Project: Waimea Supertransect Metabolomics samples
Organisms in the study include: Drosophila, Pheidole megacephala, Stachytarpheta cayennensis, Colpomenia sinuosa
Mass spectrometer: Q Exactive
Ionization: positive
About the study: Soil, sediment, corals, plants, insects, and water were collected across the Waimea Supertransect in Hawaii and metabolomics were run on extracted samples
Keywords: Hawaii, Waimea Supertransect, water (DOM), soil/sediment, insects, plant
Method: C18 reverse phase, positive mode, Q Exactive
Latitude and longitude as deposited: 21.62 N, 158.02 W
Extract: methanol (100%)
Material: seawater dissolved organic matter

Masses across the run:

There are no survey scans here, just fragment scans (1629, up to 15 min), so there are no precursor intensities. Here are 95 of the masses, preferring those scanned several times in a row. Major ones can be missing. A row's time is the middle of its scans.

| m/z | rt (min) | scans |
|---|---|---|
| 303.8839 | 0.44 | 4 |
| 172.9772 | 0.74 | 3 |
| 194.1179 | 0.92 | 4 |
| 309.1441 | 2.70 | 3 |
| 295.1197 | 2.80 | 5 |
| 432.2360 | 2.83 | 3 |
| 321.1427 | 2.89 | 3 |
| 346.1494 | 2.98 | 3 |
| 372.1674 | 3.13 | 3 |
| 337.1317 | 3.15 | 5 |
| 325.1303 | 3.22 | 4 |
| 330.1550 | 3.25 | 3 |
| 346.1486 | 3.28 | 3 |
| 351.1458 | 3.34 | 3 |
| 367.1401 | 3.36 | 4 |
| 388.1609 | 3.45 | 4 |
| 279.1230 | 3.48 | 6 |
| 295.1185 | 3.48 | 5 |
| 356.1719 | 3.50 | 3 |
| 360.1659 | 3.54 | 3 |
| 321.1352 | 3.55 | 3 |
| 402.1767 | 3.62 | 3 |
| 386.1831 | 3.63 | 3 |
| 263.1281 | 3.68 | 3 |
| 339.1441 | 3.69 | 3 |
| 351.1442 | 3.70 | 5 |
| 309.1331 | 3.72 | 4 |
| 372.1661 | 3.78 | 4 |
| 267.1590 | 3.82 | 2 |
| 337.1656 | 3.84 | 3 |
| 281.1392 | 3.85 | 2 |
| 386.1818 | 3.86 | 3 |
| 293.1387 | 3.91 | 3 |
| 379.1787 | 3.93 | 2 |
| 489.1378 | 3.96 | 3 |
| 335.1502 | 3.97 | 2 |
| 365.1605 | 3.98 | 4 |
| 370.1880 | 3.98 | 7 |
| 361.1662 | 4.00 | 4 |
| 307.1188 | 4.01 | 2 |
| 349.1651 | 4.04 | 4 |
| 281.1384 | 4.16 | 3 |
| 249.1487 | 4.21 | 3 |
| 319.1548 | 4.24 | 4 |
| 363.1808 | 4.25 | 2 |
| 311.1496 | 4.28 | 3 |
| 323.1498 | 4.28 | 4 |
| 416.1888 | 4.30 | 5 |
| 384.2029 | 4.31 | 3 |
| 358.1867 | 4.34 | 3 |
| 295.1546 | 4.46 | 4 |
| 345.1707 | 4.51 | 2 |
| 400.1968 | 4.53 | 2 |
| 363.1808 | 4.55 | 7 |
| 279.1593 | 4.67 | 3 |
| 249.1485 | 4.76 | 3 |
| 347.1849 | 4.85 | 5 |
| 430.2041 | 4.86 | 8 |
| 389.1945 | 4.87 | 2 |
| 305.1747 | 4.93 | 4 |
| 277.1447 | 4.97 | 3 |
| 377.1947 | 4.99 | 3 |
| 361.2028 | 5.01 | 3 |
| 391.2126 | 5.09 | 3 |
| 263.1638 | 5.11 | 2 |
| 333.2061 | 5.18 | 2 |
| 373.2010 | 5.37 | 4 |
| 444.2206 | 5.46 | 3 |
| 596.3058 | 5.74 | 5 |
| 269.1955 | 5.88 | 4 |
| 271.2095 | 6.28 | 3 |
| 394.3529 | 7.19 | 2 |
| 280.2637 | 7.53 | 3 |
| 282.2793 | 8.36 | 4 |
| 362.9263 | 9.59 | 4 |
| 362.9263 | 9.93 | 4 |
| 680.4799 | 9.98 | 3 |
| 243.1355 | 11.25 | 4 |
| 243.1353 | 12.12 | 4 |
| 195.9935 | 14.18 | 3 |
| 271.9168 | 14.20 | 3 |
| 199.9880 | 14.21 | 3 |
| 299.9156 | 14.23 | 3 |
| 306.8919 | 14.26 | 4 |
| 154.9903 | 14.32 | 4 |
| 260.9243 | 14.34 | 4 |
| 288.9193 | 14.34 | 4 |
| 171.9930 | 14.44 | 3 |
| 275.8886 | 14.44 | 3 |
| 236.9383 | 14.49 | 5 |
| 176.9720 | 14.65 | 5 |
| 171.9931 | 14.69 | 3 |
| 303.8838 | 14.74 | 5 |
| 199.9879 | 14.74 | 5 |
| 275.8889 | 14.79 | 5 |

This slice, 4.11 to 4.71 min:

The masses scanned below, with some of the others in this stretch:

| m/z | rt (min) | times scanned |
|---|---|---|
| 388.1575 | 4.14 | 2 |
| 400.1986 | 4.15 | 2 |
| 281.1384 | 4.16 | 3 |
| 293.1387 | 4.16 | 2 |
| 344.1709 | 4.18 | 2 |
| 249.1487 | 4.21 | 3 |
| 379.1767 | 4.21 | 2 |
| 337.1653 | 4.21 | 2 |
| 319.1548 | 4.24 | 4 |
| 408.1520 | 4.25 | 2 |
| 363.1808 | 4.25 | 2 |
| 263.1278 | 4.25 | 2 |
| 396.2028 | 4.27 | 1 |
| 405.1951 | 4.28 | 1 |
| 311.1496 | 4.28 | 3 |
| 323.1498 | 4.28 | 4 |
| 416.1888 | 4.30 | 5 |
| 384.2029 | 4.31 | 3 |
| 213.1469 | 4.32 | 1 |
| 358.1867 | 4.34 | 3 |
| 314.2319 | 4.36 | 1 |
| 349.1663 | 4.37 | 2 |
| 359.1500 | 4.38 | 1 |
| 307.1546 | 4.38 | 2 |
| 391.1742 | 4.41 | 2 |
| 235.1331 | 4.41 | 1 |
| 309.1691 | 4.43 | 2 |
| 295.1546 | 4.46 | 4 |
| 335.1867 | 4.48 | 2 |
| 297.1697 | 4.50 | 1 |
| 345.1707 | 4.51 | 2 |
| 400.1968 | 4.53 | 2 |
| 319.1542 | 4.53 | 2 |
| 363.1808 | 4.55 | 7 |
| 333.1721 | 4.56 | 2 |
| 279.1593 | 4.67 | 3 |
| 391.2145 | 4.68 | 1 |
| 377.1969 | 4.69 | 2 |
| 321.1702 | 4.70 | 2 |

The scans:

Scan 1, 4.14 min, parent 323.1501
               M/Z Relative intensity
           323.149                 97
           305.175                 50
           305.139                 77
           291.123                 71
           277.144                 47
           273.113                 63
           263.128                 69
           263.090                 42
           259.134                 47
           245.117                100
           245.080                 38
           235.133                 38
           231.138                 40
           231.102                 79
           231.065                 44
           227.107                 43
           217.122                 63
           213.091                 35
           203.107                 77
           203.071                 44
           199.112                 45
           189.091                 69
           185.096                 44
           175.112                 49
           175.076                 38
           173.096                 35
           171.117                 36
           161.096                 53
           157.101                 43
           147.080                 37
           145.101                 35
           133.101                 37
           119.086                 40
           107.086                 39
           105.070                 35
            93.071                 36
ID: C17H23O6+; most likely C17H22O6 as [M+H]+. No structure assigned. Estimated probability 0.87.
Peak formulas, by exact mass:
- 323.149 C17H23O6+ precursor
- 305.139 C17H21O5+ loss of H2O
- 291.123 C16H19O5+ loss of CH4O
- 277.144 C16H21O4+ loss of CH2O2
- 273.113 C16H17O4+
- 263.128 C15H19O4+ loss of C2H4O2
- 259.134 C16H19O3+ loss of CH2O2 + H2O
- 245.117 C15H17O3+ loss of C2H6O3
- 235.133 C14H19O3+ loss of C3H4O3
- 231.102 C14H15O3+ loss of C3H8O3
- 227.107 C15H15O2+
- 217.122 C14H17O2+ loss of C3H6O4
- 213.091 C14H13O2+
- 203.107 C13H15O2+ loss of C4H8O4
- 203.071 C12H11O3+ loss of C5H12O3
- 199.112 C14H15O+ loss of C3H8O5
- 189.091 C12H13O2+ loss of C5H10O4
- 185.096 C13H13O+ loss of C4H10O5
- 175.112 C12H15O+ loss of C5H8O5
- 175.076 C11H11O2+ loss of C6H12O4
- 173.096 C12H13O+ loss of C5H10O5
- 171.117 C13H15+ loss of C4H8O6
- 161.096 C11H13O+ loss of C6H10O5
- 157.101 C12H13+ loss of C5H10O6
- 145.101 C11H13+ loss of C6H10O6
- 133.101 C10H13+ loss of C7H10O6
- 119.086 C9H11+
- 107.086 C8H11+
- 105.070 C8H9+
- 93.071 C7H9+

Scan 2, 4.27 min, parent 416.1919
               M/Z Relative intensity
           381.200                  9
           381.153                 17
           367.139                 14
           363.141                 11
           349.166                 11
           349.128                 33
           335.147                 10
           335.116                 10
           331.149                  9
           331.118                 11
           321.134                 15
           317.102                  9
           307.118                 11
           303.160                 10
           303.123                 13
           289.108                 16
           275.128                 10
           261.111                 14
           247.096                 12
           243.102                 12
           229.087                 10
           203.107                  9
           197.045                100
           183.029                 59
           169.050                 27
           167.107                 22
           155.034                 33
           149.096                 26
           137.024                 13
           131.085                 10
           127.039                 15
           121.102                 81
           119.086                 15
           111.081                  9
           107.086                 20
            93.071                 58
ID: Ion formula probably C19H30NO9+. Estimated probability 0.68.
Peak formulas, by exact mass:
- 367.139 C18H23O8+
- 349.128 C18H21O7+
- 331.118 C18H19O6+
- 321.134 C17H21O6+
- 317.102 C17H17O6+
- 307.118 C16H19O6+
- 303.160 C18H23O4+
- 303.123 C17H19O5+
- 289.108 C16H17O5+
- 275.128 C16H19O4+
- 203.107 C13H15O2+
- 197.045 C9H9O5+
- 183.029 C8H7O5+
- 169.050 C8H9O4+
- 167.107 C10H15O2+
- 155.034 C7H7O4+
- 149.096 C10H13O+
- 137.024 C7H5O3+
- 131.085 C10H11+
- 127.039 C6H7O3+
- 121.102 C9H13+
- 119.086 C9H11+
- 111.081 C7H11O+
- 107.086 C8H11+
- 93.071 C7H9+

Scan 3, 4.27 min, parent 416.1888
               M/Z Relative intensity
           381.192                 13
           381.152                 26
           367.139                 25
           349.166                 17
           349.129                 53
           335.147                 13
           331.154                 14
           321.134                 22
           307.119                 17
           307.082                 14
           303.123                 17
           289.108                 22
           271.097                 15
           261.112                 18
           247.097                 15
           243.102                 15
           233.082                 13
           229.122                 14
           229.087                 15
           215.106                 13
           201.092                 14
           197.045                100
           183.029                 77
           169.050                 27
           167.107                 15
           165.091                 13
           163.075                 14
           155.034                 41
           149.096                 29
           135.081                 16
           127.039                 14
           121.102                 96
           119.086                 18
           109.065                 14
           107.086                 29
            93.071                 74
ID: Ion formula probably C19H30NO9+. Estimated probability 0.68.
Peak formulas, by exact mass:
- 367.139 C18H23O8+
- 349.129 C18H21O7+
- 321.134 C17H21O6+
- 307.119 C16H19O6+
- 303.123 C17H19O5+
- 289.108 C16H17O5+
- 271.097 C16H15O4+
- 215.106 C14H15O2+
- 201.092 C13H13O2+
- 197.045 C9H9O5+
- 183.029 C8H7O5+
- 169.050 C8H9O4+
- 167.107 C10H15O2+
- 165.091 C10H13O2+
- 163.075 C10H11O2+
- 155.034 C7H7O4+
- 149.096 C10H13O+
- 135.081 C9H11O+
- 127.039 C6H7O3+
- 121.102 C9H13+
- 119.086 C9H11+
- 109.065 C7H9O+
- 107.086 C8H11+
- 93.071 C7H9+

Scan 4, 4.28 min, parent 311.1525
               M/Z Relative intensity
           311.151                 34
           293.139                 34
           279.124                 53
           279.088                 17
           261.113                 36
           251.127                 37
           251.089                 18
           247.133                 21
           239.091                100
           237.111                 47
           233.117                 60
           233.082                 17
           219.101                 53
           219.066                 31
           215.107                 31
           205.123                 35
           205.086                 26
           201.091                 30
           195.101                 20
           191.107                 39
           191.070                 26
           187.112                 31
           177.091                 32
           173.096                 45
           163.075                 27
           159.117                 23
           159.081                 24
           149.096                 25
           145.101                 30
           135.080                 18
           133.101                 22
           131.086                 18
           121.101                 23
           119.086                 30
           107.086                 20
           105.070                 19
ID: Fragments with one fitting formula: 159.117 C12H15+, 145.101 C11H13+, 133.101 C10H13+, 131.086 C10H11+, 121.101 C9H13+, 119.086 C9H11+, 107.086 C8H11+, 105.070 C8H9+.

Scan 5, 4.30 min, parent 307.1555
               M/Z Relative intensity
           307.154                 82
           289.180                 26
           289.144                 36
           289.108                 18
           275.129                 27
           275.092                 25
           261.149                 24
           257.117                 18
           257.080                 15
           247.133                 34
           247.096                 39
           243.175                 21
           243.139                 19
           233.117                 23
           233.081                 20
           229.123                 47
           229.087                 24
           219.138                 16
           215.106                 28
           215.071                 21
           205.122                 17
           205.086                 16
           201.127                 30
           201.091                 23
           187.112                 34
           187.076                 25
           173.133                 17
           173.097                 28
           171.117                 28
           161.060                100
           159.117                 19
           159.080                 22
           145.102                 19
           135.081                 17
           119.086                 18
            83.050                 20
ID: Ion formula C17H23O5+; adduct and structure open. Estimated probability 1.00.
Peak formulas, by exact mass:
- 307.154 C17H23O5+ precursor
- 289.144 C17H21O4+ loss of H2O
- 275.129 C16H19O4+ loss of CH4O
- 261.149 C16H21O3+ loss of CH2O2
- 257.117 C16H17O3+
- 247.133 C15H19O3+ loss of C2H4O2
- 243.139 C16H19O2+ loss of CH2O2 + H2O
- 233.117 C14H17O3+ loss of C3H6O2
- 233.081 C13H13O4+ loss of C4H10O
- 229.123 C15H17O2+ loss of C2H6O3
- 229.087 C14H13O3+
- 219.138 C14H19O2+ loss of C3H4O3
- 205.122 C13H17O2+ loss of C4H6O3
- 205.086 C12H13O3+ loss of C5H10O2
- 201.127 C14H17O+ loss of C3H6O4
- 201.091 C13H13O2+ loss of C4H10O3
- 187.112 C13H15O+ loss of C4H8O4
- 187.076 C12H11O2+ loss of C5H12O3
- 173.133 C13H17+ loss of C4H6O5
- 173.097 C12H13O+ loss of C5H10O4
- 171.117 C13H15+ loss of C4H8O5
- 161.060 C10H9O2+ loss of C7H14O3
- 159.117 C12H15+ loss of C5H8O5
- 159.080 C11H11O+ loss of C6H12O4
- 145.102 C11H13+ loss of C6H10O5
- 135.081 C9H11O+ loss of C8H12O4
- 119.086 C9H11+ loss of C8H12O5
- 83.050 C5H7O+

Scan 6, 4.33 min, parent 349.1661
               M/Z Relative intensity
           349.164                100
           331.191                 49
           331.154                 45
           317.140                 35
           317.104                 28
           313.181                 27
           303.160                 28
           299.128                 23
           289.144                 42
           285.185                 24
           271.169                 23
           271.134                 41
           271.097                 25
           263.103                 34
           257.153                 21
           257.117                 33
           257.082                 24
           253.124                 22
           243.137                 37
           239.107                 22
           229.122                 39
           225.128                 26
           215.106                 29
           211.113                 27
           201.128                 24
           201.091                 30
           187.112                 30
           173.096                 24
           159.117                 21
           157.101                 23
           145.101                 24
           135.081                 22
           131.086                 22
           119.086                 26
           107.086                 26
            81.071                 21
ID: Ion formula C19H25O6+; adduct and structure open. Estimated probability 1.00.
Peak formulas, by exact mass:
- 349.164 C19H25O6+ precursor
- 331.154 C19H23O5+ loss of H2O
- 317.140 C18H21O5+ loss of CH4O
- 303.160 C18H23O4+ loss of CH2O2
- 299.128 C18H19O4+
- 289.144 C17H21O4+ loss of C2H4O2
- 271.169 C18H23O2+ loss of CH2O4
- 271.134 C17H19O3+ loss of C2H6O3
- 271.097 C16H15O4+
- 257.117 C16H17O3+ loss of C3H8O3
- 253.124 C17H17O2+
- 239.107 C16H15O2+
- 225.128 C16H17O+ loss of C3H8O5
- 211.113 C15H15O+ loss of C4H10O5
- 201.128 C14H17O+ loss of C5H8O5
- 201.091 C13H13O2+ loss of C6H12O4
- 187.112 C13H15O+ loss of C6H10O5
- 173.096 C12H13O+ loss of C7H12O5
- 159.117 C12H15+ loss of C7H10O6
- 157.101 C12H13+ loss of C7H12O6
- 145.101 C11H13+
- 135.081 C9H11O+
- 131.086 C10H11+
- 119.086 C9H11+
- 107.086 C8H11+
- 81.071 C6H9+

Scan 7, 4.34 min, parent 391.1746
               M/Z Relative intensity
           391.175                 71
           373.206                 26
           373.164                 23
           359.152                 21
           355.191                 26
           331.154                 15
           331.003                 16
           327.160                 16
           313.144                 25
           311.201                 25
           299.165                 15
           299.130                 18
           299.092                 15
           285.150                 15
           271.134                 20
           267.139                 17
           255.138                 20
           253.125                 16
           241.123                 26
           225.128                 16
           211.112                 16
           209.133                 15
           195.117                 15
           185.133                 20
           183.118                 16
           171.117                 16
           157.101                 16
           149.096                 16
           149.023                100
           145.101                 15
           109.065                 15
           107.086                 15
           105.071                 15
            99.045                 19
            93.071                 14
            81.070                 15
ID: [M+H]+ of C21H26O7; best candidate, uncertain: Salvinorin B, COC(=O)C1CC(O)C(=O)C2C1(C)CCC1C(=O)OC(c3ccoc3)CC12C. Estimated probability 0.66.
Ranked candidates for C21H26O7 [M+H]+:
- Salvinorin B, COC(=O)C1CC(O)C(=O)C2C1(C)CCC1C(=O)OC(c3ccoc3)CC12C: 0.66
- COC1=CC(O)C2CC3OC(=O)CC4C(C)=C(OC)C(=O)C(C2(C)C1=O)C34C: 0.07
- C=C1CC23CC1(O)CCC2C12CCCC(C(=O)OC)(C(=O)O1)C2C3C(=O)OC: 0.05
- something else: 0.22
Peak formulas, by exact mass:
- 391.175 C21H27O7+ precursor
- 359.152 C20H23O6+ loss of CH4O
- 331.154 C19H23O5+ loss of C2H4O2
- 327.160 C20H23O4+ loss of CH2O2 + H2O
- 313.144 C19H21O4+ loss of C2H6O3
- 299.165 C19H23O3+ loss of C2H4O4
- 299.130 C18H19O4+ loss of C3H8O3
- 285.150 C18H21O3+ loss of C3H6O4
- 271.134 C17H19O3+ loss of C4H8O4
- 267.139 C18H19O2+ loss of C3H8O5
- 255.138 C17H19O2+ loss of C4H8O5
- 241.123 C16H17O2+ loss of C5H10O5
- 225.128 C16H17O+ loss of C5H10O6
- 211.112 C15H15O+ loss of C6H12O6
- 209.133 C16H17+ loss of C5H10O7
- 195.117 C15H15+ loss of C6H12O7
- 185.133 C14H17+
- 183.118 C14H15+
- 171.117 C13H15+
- 157.101 C12H13+
- 149.096 C10H13O+
- 149.023 C8H5O3+
- 145.101 C11H13+
- 109.065 C7H9O+
- 107.086 C8H11+
- 105.071 C8H9+
- 99.045 C5H7O2+
- 93.071 C7H9+
- 81.070 C6H9+

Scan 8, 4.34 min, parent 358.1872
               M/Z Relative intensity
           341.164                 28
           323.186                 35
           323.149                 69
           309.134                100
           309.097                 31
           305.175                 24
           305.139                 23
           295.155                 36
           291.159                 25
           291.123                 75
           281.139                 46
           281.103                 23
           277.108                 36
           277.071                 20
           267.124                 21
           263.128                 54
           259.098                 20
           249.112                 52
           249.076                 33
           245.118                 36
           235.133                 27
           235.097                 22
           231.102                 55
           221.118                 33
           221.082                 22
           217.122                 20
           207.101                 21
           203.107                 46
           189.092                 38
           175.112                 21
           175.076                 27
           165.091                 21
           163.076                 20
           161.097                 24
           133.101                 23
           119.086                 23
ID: C17H28NO7+; most likely C17H24O7 as [M+NH4]+. No structure assigned. Estimated probability 0.97. Likely class: Prenol lipids.
Peak formulas, by exact mass:
- 323.149 C17H23O6+ loss of H2O + NH3
- 309.134 C16H21O6+
- 305.139 C17H21O5+ loss of 2 H2O + NH3
- 295.155 C16H23O5+ loss of CH5NO2
- 291.123 C16H19O5+
- 281.139 C15H21O5+ loss of C2H7NO2
- 281.103 C14H17O6+
- 277.108 C15H17O5+
- 267.124 C14H19O5+ loss of C3H9NO2
- 263.128 C15H19O4+
- 259.098 C15H15O4+
- 249.112 C14H17O4+
- 245.118 C15H17O3+
- 235.133 C14H19O3+ loss of C3H9NO4
- 231.102 C14H15O3+
- 221.118 C13H17O3+ loss of C4H11NO4
- 189.092 C12H13O2+
- 175.112 C12H15O+ loss of C5H13NO6
- 175.076 C11H11O2+
- 165.091 C10H13O2+ loss of C7H15NO5
- 163.076 C10H11O2+ loss of C7H17NO5
- 161.097 C11H13O+ loss of C6H15NO6
- 133.101 C10H13+
- 119.086 C9H11+

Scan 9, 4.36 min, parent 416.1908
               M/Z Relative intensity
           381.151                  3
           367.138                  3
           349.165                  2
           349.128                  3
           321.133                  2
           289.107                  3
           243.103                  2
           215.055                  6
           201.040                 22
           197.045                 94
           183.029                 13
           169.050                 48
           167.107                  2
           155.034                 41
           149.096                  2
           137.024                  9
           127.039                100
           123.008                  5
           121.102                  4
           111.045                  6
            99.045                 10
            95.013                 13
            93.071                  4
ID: Ranked ion formulas (unconfirmed): C19H30NO9+ 0.57; C17H31NNaO9+ 0.09. The first would be C19H26O9 as [M+NH4]+. Assuming C19H30NO9+: fragment formulas: 215.055 C9H11O6+, 201.040 C8H9O6+, 197.045 C9H9O5+, 183.029 C8H7O5+, 169.050 C8H9O4+, 155.034 C7H7O4+, 137.024 C7H5O3+, 127.039 C6H7O3+, 121.102 C9H13+, 111.045 C6H7O2+, 99.045 C5H7O2+, 95.013 C5H3O2+, 93.071 C7H9+.

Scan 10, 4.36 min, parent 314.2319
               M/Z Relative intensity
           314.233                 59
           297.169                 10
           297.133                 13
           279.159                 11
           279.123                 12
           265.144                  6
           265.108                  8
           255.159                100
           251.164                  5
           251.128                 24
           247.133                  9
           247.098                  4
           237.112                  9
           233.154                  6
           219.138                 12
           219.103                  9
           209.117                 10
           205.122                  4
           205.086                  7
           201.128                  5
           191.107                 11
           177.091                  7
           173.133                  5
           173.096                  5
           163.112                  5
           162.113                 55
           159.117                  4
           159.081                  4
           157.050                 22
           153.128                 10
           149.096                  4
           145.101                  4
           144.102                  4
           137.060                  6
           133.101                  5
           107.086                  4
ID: Ion formula probably C17H32NO4+. Estimated probability 0.74.
Peak formulas, by exact mass:
- 314.233 C17H32NO4+ precursor
- 255.159 C14H23O4+ loss of C3H9N
- 251.164 C15H23O3+
- 233.154 C15H21O2+
- 219.138 C14H19O2+
- 201.128 C14H17O+
- 163.112 C11H15O+
- 162.113 C7H16NO3+ loss of C10H16O
- 157.050 C7H9O4+ loss of C10H23N
- 153.128 C10H17O+ loss of C7H15NO3
- 149.096 C10H13O+
- 137.060 C8H9O2+
- 133.101 C10H13+
- 107.086 C8H11+

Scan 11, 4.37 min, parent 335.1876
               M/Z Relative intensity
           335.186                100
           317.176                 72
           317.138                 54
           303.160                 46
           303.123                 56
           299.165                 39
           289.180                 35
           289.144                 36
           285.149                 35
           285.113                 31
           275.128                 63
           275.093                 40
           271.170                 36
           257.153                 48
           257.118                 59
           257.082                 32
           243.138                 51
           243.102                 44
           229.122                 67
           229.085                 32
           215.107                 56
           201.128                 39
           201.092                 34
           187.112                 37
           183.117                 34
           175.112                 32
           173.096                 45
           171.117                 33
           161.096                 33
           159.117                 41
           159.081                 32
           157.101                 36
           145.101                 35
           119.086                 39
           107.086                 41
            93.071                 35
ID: Ion formula C19H27O5+; adduct and structure open. Estimated probability 0.99.
Peak formulas, by exact mass:
- 335.186 C19H27O5+ precursor
- 317.176 C19H25O4+ loss of H2O
- 303.160 C18H23O4+ loss of CH4O
- 299.165 C19H23O3+ loss of 2 H2O
- 289.180 C18H25O3+ loss of CH2O2
- 289.144 C17H21O4+ loss of C2H6O
- 285.149 C18H21O3+
- 275.128 C16H19O4+ loss of C3H8O
- 271.170 C18H23O2+ loss of CH2O2 + H2O
- 257.153 C17H21O2+ loss of C2H6O3
- 257.118 C16H17O3+
- 243.138 C16H19O2+ loss of C3H8O3
- 229.122 C15H17O2+ loss of C4H10O3
- 215.107 C14H15O2+ loss of C5H12O3
- 201.128 C14H17O+ loss of C5H10O4
- 201.092 C13H13O2+ loss of C6H14O3
- 187.112 C13H15O+ loss of C6H12O4
- 183.117 C14H15+ loss of C5H12O5
- 175.112 C12H15O+ loss of C7H12O4
- 173.096 C12H13O+ loss of C7H14O4
- 171.117 C13H15+ loss of C6H12O5
- 161.096 C11H13O+ loss of C8H14O4
- 159.117 C12H15+ loss of C7H12O5
- 159.081 C11H11O+ loss of C8H16O4
- 157.101 C12H13+ loss of C7H14O5
- 145.101 C11H13+ loss of C8H14O5
- 119.086 C9H11+
- 107.086 C8H11+
- 93.071 C7H9+

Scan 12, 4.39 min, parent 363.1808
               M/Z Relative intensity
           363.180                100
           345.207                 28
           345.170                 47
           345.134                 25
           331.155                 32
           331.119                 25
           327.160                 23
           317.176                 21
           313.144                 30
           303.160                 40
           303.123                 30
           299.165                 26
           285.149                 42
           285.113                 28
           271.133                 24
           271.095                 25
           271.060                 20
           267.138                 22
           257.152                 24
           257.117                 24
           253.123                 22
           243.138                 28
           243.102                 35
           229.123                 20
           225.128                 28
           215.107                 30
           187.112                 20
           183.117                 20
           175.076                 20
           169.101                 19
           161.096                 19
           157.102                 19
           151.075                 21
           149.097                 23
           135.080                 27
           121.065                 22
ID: C20H27O6+; most likely C20H26O6 as [M+H]+. No structure assigned. Estimated probability 0.84.
Peak formulas, by exact mass:
- 363.180 C20H27O6+ precursor
- 345.170 C20H25O5+ loss of H2O
- 331.155 C19H23O5+ loss of CH4O
- 327.160 C20H23O4+ loss of 2 H2O
- 317.176 C19H25O4+ loss of CH2O2
- 313.144 C19H21O4+
- 303.160 C18H23O4+ loss of C2H4O2
- 303.123 C17H19O5+ loss of C3H8O
- 299.165 C19H23O3+ loss of CH2O2 + H2O
- 285.149 C18H21O3+ loss of C2H6O3
- 285.113 C17H17O4+
- 271.133 C17H19O3+ loss of C3H8O3
- 267.138 C18H19O2+
- 257.117 C16H17O3+ loss of C4H10O3
- 253.123 C17H17O2+
- 243.138 C16H19O2+ loss of C4H8O4
- 243.102 C15H15O3+ loss of C5H12O3
- 229.123 C15H17O2+ loss of C5H10O4
- 225.128 C16H17O+ loss of C4H10O5
- 215.107 C14H15O2+ loss of C6H12O4
- 187.112 C13H15O+ loss of C7H12O5
- 183.117 C14H15+ loss of C6H12O6
- 175.076 C11H11O2+ loss of C9H16O4
- 161.096 C11H13O+
- 157.102 C12H13+
- 151.075 C9H11O2+
- 149.097 C10H13O+
- 135.080 C9H11O+
- 121.065 C8H9O+

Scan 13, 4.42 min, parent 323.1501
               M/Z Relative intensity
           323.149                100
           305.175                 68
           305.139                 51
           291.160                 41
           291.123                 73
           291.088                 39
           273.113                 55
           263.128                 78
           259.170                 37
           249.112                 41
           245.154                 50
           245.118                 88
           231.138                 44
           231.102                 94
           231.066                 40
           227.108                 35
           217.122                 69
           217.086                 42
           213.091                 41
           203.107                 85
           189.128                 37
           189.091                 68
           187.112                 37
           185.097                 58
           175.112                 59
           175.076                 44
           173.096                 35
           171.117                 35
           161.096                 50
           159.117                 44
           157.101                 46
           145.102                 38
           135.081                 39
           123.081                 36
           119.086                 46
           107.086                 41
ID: Elutes with scan 8, and the two masses fit one molecule, C17H24O7, as [M+NH4]+ there and [M+H-H2O]+ here. The ion is then C17H23O6+.
Peak formulas, by exact mass:
- 323.149 C17H23O6+ precursor
- 305.139 C17H21O5+ loss of H2O
- 291.123 C16H19O5+ loss of CH4O
- 273.113 C16H17O4+
- 263.128 C15H19O4+ loss of C2H4O2
- 249.112 C14H17O4+ loss of C3H6O2
- 245.154 C16H21O2+ loss of CH2O4
- 245.118 C15H17O3+ loss of C2H6O3
- 231.138 C15H19O2+ loss of C2H4O4
- 231.102 C14H15O3+ loss of C3H8O3
- 227.108 C15H15O2+
- 217.086 C13H13O3+ loss of C4H10O3
- 213.091 C14H13O2+
- 203.107 C13H15O2+ loss of C4H8O4
- 189.128 C13H17O+ loss of C4H6O5
- 189.091 C12H13O2+ loss of C5H10O4
- 187.112 C13H15O+ loss of C4H8O5
- 185.097 C13H13O+ loss of C4H10O5
- 175.112 C12H15O+ loss of C5H8O5
- 175.076 C11H11O2+ loss of C6H12O4
- 173.096 C12H13O+ loss of C5H10O5
- 161.096 C11H13O+ loss of C6H10O5
- 159.117 C12H15+ loss of C5H8O6
- 157.101 C12H13+ loss of C5H10O6
- 145.102 C11H13+ loss of C6H10O6
- 135.081 C9H11O+ loss of C8H12O5
- 123.081 C8H11O+
- 119.086 C9H11+
- 107.086 C8H11+

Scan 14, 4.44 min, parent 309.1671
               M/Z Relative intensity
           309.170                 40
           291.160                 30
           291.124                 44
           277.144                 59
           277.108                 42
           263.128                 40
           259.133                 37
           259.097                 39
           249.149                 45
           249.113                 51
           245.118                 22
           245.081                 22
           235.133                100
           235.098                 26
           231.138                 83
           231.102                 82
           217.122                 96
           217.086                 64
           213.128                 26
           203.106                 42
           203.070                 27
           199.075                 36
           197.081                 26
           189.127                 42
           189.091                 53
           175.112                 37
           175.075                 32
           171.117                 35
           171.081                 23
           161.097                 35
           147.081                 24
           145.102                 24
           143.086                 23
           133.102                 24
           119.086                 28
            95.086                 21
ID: Fragments with one fitting formula: 171.117 C13H15+, 145.102 C11H13+, 143.086 C11H11+, 133.102 C10H13+, 119.086 C9H11+, 95.086 C7H11+.

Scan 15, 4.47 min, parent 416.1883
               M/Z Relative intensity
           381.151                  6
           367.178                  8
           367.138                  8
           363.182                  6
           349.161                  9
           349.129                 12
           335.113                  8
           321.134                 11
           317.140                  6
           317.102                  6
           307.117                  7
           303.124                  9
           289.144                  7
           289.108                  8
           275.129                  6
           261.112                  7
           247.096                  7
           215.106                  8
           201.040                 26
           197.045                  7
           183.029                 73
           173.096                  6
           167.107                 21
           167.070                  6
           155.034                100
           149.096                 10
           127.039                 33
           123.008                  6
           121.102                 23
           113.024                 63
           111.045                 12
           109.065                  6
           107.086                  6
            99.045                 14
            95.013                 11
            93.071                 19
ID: Ion formula probably C17H31NNaO9+. Another ion of the same compound would help confirm this. Estimated probability 0.76.
Peak formulas, by exact mass:
- 321.134 C17H21O6+
- 289.108 C16H17O5+
- 275.129 C16H19O4+
- 201.040 C8H9O6+
- 197.045 C9H9O5+
- 183.029 C8H7O5+
- 173.096 C12H13O+
- 167.107 C10H15O2+
- 167.070 C9H11O3+
- 155.034 C7H7O4+
- 149.096 C10H13O+
- 127.039 C6H7O3+
- 121.102 C9H13+
- 113.024 C5H5O3+
- 111.045 C6H7O2+
- 109.065 C7H9O+
- 107.086 C8H11+
- 99.045 C5H7O2+
- 95.013 C5H3O2+
- 93.071 C7H9+

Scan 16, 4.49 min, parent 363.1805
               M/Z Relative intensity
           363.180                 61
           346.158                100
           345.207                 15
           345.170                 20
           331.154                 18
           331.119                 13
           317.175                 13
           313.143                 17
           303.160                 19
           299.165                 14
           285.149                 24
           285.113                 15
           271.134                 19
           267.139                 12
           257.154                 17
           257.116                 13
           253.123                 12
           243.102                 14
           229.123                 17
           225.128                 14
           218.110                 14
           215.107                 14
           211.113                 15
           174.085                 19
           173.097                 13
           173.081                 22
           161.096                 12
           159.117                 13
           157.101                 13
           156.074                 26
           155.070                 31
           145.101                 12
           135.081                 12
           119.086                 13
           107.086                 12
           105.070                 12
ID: C20H27O6+; most likely C20H26O6 as [M+H]+. No structure assigned. Estimated probability 0.84.
Peak formulas, by exact mass:
- 363.180 C20H27O6+ precursor
- 345.170 C20H25O5+ loss of H2O
- 331.154 C19H23O5+ loss of CH4O
- 317.175 C19H25O4+ loss of CH2O2
- 313.143 C19H21O4+
- 303.160 C18H23O4+ loss of C2H4O2
- 299.165 C19H23O3+ loss of CH2O2 + H2O
- 285.149 C18H21O3+ loss of C2H6O3
- 285.113 C17H17O4+
- 271.134 C17H19O3+ loss of C3H8O3
- 267.139 C18H19O2+
- 257.154 C17H21O2+ loss of C3H6O4
- 253.123 C17H17O2+
- 243.102 C15H15O3+ loss of C5H12O3
- 229.123 C15H17O2+ loss of C5H10O4
- 225.128 C16H17O+ loss of C4H10O5
- 218.110 C17H14+•
- 215.107 C14H15O2+ loss of C6H12O4
- 211.113 C15H15O+ loss of C5H12O5
- 173.097 C12H13O+ loss of C8H14O5
- 173.081 C8H13O4+ loss of C12H14O2
- 161.096 C11H13O+
- 159.117 C12H15+
- 157.101 C12H13+
- 155.070 C8H11O3+
- 145.101 C11H13+
- 135.081 C9H11O+
- 119.086 C9H11+
- 107.086 C8H11+
- 105.070 C8H9+

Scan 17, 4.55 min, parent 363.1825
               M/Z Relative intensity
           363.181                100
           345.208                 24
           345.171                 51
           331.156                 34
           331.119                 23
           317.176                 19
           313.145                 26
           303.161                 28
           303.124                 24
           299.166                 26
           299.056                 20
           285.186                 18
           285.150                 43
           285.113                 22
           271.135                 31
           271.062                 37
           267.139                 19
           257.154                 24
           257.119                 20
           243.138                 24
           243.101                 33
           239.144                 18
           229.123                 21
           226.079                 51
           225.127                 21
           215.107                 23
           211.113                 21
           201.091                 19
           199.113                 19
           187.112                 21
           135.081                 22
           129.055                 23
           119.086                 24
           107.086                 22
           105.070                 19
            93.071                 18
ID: C20H27O6+; most likely C20H26O6 as [M+H]+. No structure assigned. Estimated probability 0.85.
Peak formulas, by exact mass:
- 363.181 C20H27O6+ precursor
- 345.171 C20H25O5+ loss of H2O
- 331.156 C19H23O5+ loss of CH4O
- 317.176 C19H25O4+ loss of CH2O2
- 313.145 C19H21O4+
- 303.161 C18H23O4+ loss of C2H4O2
- 303.124 C17H19O5+ loss of C3H8O
- 299.166 C19H23O3+ loss of CH2O2 + H2O
- 285.186 C19H25O2+ loss of CH2O4
- 285.150 C18H21O3+ loss of C2H6O3
- 285.113 C17H17O4+
- 271.135 C17H19O3+ loss of C3H8O3
- 267.139 C18H19O2+
- 257.154 C17H21O2+ loss of C3H6O4
- 257.119 C16H17O3+ loss of C4H10O3
- 243.138 C16H19O2+ loss of C4H8O4
- 243.101 C15H15O3+ loss of C5H12O3
- 239.144 C17H19O+ loss of C3H8O5
- 229.123 C15H17O2+ loss of C5H10O4
- 225.127 C16H17O+ loss of C4H10O5
- 215.107 C14H15O2+ loss of C6H12O4
- 211.113 C15H15O+ loss of C5H12O5
- 199.113 C14H15O+ loss of C6H12O5
- 187.112 C13H15O+ loss of C7H12O5
- 135.081 C9H11O+
- 129.055 C6H9O3+
- 119.086 C9H11+
- 107.086 C8H11+
- 105.070 C8H9+
- 93.071 C7H9+

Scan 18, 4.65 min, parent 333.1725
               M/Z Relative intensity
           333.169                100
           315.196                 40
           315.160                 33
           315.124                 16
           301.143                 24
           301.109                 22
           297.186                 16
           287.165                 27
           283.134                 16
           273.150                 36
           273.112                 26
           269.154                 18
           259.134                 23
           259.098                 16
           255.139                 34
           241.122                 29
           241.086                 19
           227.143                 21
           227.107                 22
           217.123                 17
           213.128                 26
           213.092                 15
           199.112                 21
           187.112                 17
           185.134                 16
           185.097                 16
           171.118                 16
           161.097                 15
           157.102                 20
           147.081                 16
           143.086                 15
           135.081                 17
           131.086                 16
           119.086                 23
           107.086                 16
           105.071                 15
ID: Ion formula C19H25O5+; adduct and structure open. Estimated probability 1.00.
Peak formulas, by exact mass:
- 333.169 C19H25O5+ precursor
- 315.160 C19H23O4+ loss of H2O
- 301.143 C18H21O4+ loss of CH4O
- 287.165 C18H23O3+ loss of CH2O2
- 283.134 C18H19O3+
- 273.150 C17H21O3+ loss of C2H4O2
- 273.112 C16H17O4+ loss of C3H8O
- 269.154 C18H21O2+ loss of CH2O2 + H2O
- 259.134 C16H19O3+ loss of C3H6O2
- 259.098 C15H15O4+ loss of C4H10O
- 255.139 C17H19O2+ loss of C2H6O3
- 241.122 C16H17O2+ loss of C3H8O3
- 227.107 C15H15O2+ loss of C4H10O3
- 217.123 C14H17O2+ loss of C5H8O3
- 213.128 C15H17O+ loss of C4H8O4
- 213.092 C14H13O2+ loss of C5H12O3
- 199.112 C14H15O+ loss of C5H10O4
- 187.112 C13H15O+ loss of C6H10O4
- 185.134 C14H17+ loss of C5H8O5
- 185.097 C13H13O+ loss of C6H12O4
- 171.118 C13H15+ loss of C6H10O5
- 161.097 C11H13O+ loss of C8H12O4
- 157.102 C12H13+ loss of C7H12O5
- 147.081 C10H11O+ loss of C9H14O4
- 143.086 C11H11+ loss of C8H14O5
- 135.081 C9H11O+ loss of C10H14O4
- 131.086 C10H11+
- 119.086 C9H11+
- 107.086 C8H11+
- 105.071 C8H9+

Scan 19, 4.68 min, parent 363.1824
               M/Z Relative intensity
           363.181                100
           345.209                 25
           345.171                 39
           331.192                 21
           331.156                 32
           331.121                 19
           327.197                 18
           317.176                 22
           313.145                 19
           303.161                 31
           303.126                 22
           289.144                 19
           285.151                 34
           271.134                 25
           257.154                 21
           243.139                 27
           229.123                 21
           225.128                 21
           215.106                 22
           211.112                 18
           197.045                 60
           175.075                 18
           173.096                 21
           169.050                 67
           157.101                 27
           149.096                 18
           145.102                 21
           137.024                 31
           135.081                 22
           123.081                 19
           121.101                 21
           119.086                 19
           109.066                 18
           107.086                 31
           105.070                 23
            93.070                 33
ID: Ion formula probably C20H27O6+. Estimated probability 0.62.
Peak formulas, by exact mass:
- 363.181 C20H27O6+ precursor
- 345.171 C20H25O5+ loss of H2O
- 331.156 C19H23O5+ loss of CH4O
- 317.176 C19H25O4+ loss of CH2O2
- 313.145 C19H21O4+
- 303.161 C18H23O4+ loss of C2H4O2
- 289.144 C17H21O4+ loss of C3H6O2
- 285.151 C18H21O3+ loss of C2H6O3
- 271.134 C17H19O3+ loss of C3H8O3
- 257.154 C17H21O2+ loss of C3H6O4
- 243.139 C16H19O2+ loss of C4H8O4
- 229.123 C15H17O2+ loss of C5H10O4
- 225.128 C16H17O+ loss of C4H10O5
- 211.112 C15H15O+ loss of C5H12O5
- 197.045 C9H9O5+ loss of C11H18O
- 175.075 C11H11O2+ loss of C9H16O4
- 173.096 C12H13O+ loss of C8H14O5
- 169.050 C8H9O4+ loss of C12H18O2
- 157.101 C12H13+
- 149.096 C10H13O+
- 145.102 C11H13+
- 137.024 C7H5O3+
- 135.081 C9H11O+
- 123.081 C8H11O+
- 121.101 C9H13+
- 119.086 C9H11+
- 109.066 C7H9O+
- 107.086 C8H11+
- 105.070 C8H9+
- 93.070 C7H9+

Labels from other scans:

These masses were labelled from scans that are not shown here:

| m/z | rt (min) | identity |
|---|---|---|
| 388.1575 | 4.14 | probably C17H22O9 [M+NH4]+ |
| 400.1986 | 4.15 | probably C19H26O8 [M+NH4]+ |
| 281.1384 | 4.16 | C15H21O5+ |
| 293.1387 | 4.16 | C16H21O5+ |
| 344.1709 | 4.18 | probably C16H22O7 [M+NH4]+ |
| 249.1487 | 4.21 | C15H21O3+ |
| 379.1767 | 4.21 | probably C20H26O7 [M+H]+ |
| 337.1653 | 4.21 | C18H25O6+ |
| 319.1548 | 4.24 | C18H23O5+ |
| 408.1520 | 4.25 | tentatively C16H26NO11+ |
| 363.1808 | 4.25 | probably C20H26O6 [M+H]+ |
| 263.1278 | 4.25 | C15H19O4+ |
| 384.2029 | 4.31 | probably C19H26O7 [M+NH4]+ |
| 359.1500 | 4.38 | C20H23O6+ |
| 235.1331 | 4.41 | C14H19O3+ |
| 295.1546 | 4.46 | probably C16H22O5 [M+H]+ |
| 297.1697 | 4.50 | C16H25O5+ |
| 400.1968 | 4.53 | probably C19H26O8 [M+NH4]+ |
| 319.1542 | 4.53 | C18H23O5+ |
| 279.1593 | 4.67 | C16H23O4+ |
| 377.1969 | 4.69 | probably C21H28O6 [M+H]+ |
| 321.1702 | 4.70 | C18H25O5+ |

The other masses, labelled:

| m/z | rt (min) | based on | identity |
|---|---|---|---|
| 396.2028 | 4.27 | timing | probably [M+NH4]+ of the molecule that gives 379.1767 (C20H26O7) |
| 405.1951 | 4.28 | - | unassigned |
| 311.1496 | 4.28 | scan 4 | unassigned |
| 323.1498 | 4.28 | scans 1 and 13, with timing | probably [M+H-H2O]+ of the molecule that gives 358.1867 (C17H24O7) |
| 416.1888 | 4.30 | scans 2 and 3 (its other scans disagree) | tentatively C19H30NO9+ |
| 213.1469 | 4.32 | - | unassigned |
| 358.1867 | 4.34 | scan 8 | probably C17H24O7 [M+NH4]+ |
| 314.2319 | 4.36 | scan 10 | tentatively C17H32NO4+ |
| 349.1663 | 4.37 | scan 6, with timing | probably [M+H-H2O]+ of the molecule that gives 384.2029 (C19H26O7) |
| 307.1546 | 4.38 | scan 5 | C17H23O5+ |
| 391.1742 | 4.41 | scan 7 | tentatively Salvinorin B, C21H26O7 [M+H]+ |
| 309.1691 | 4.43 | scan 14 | unassigned |
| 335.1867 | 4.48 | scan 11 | C19H27O5+ |
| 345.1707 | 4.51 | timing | probably [M+H-H2O]+ of the molecule that gives 363.1808 (C20H26O6) |
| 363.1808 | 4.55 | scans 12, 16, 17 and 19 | probably C20H26O6 [M+H]+ |
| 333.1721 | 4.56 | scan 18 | C19H25O5+ |
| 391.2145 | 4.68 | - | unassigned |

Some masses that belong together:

- At 4.21 min, 2 masses probably come from one molecule, C20H26O7: 379.1767 [M+H]+ and 396.2028 [M+NH4]+.
- At 4.31 min, 2 masses probably come from one molecule, C19H26O7: 384.2029 [M+NH4]+ and 349.1663 [M+H-H2O]+.
- At 4.34 min, 2 masses probably come from one molecule, C17H24O7: 358.1867 [M+NH4]+ and 323.1498 [M+H-H2O]+.
- At 4.55 min, 2 masses probably come from one molecule, C20H26O6: 363.1808 [M+H]+ and 345.1707 [M+H-H2O]+.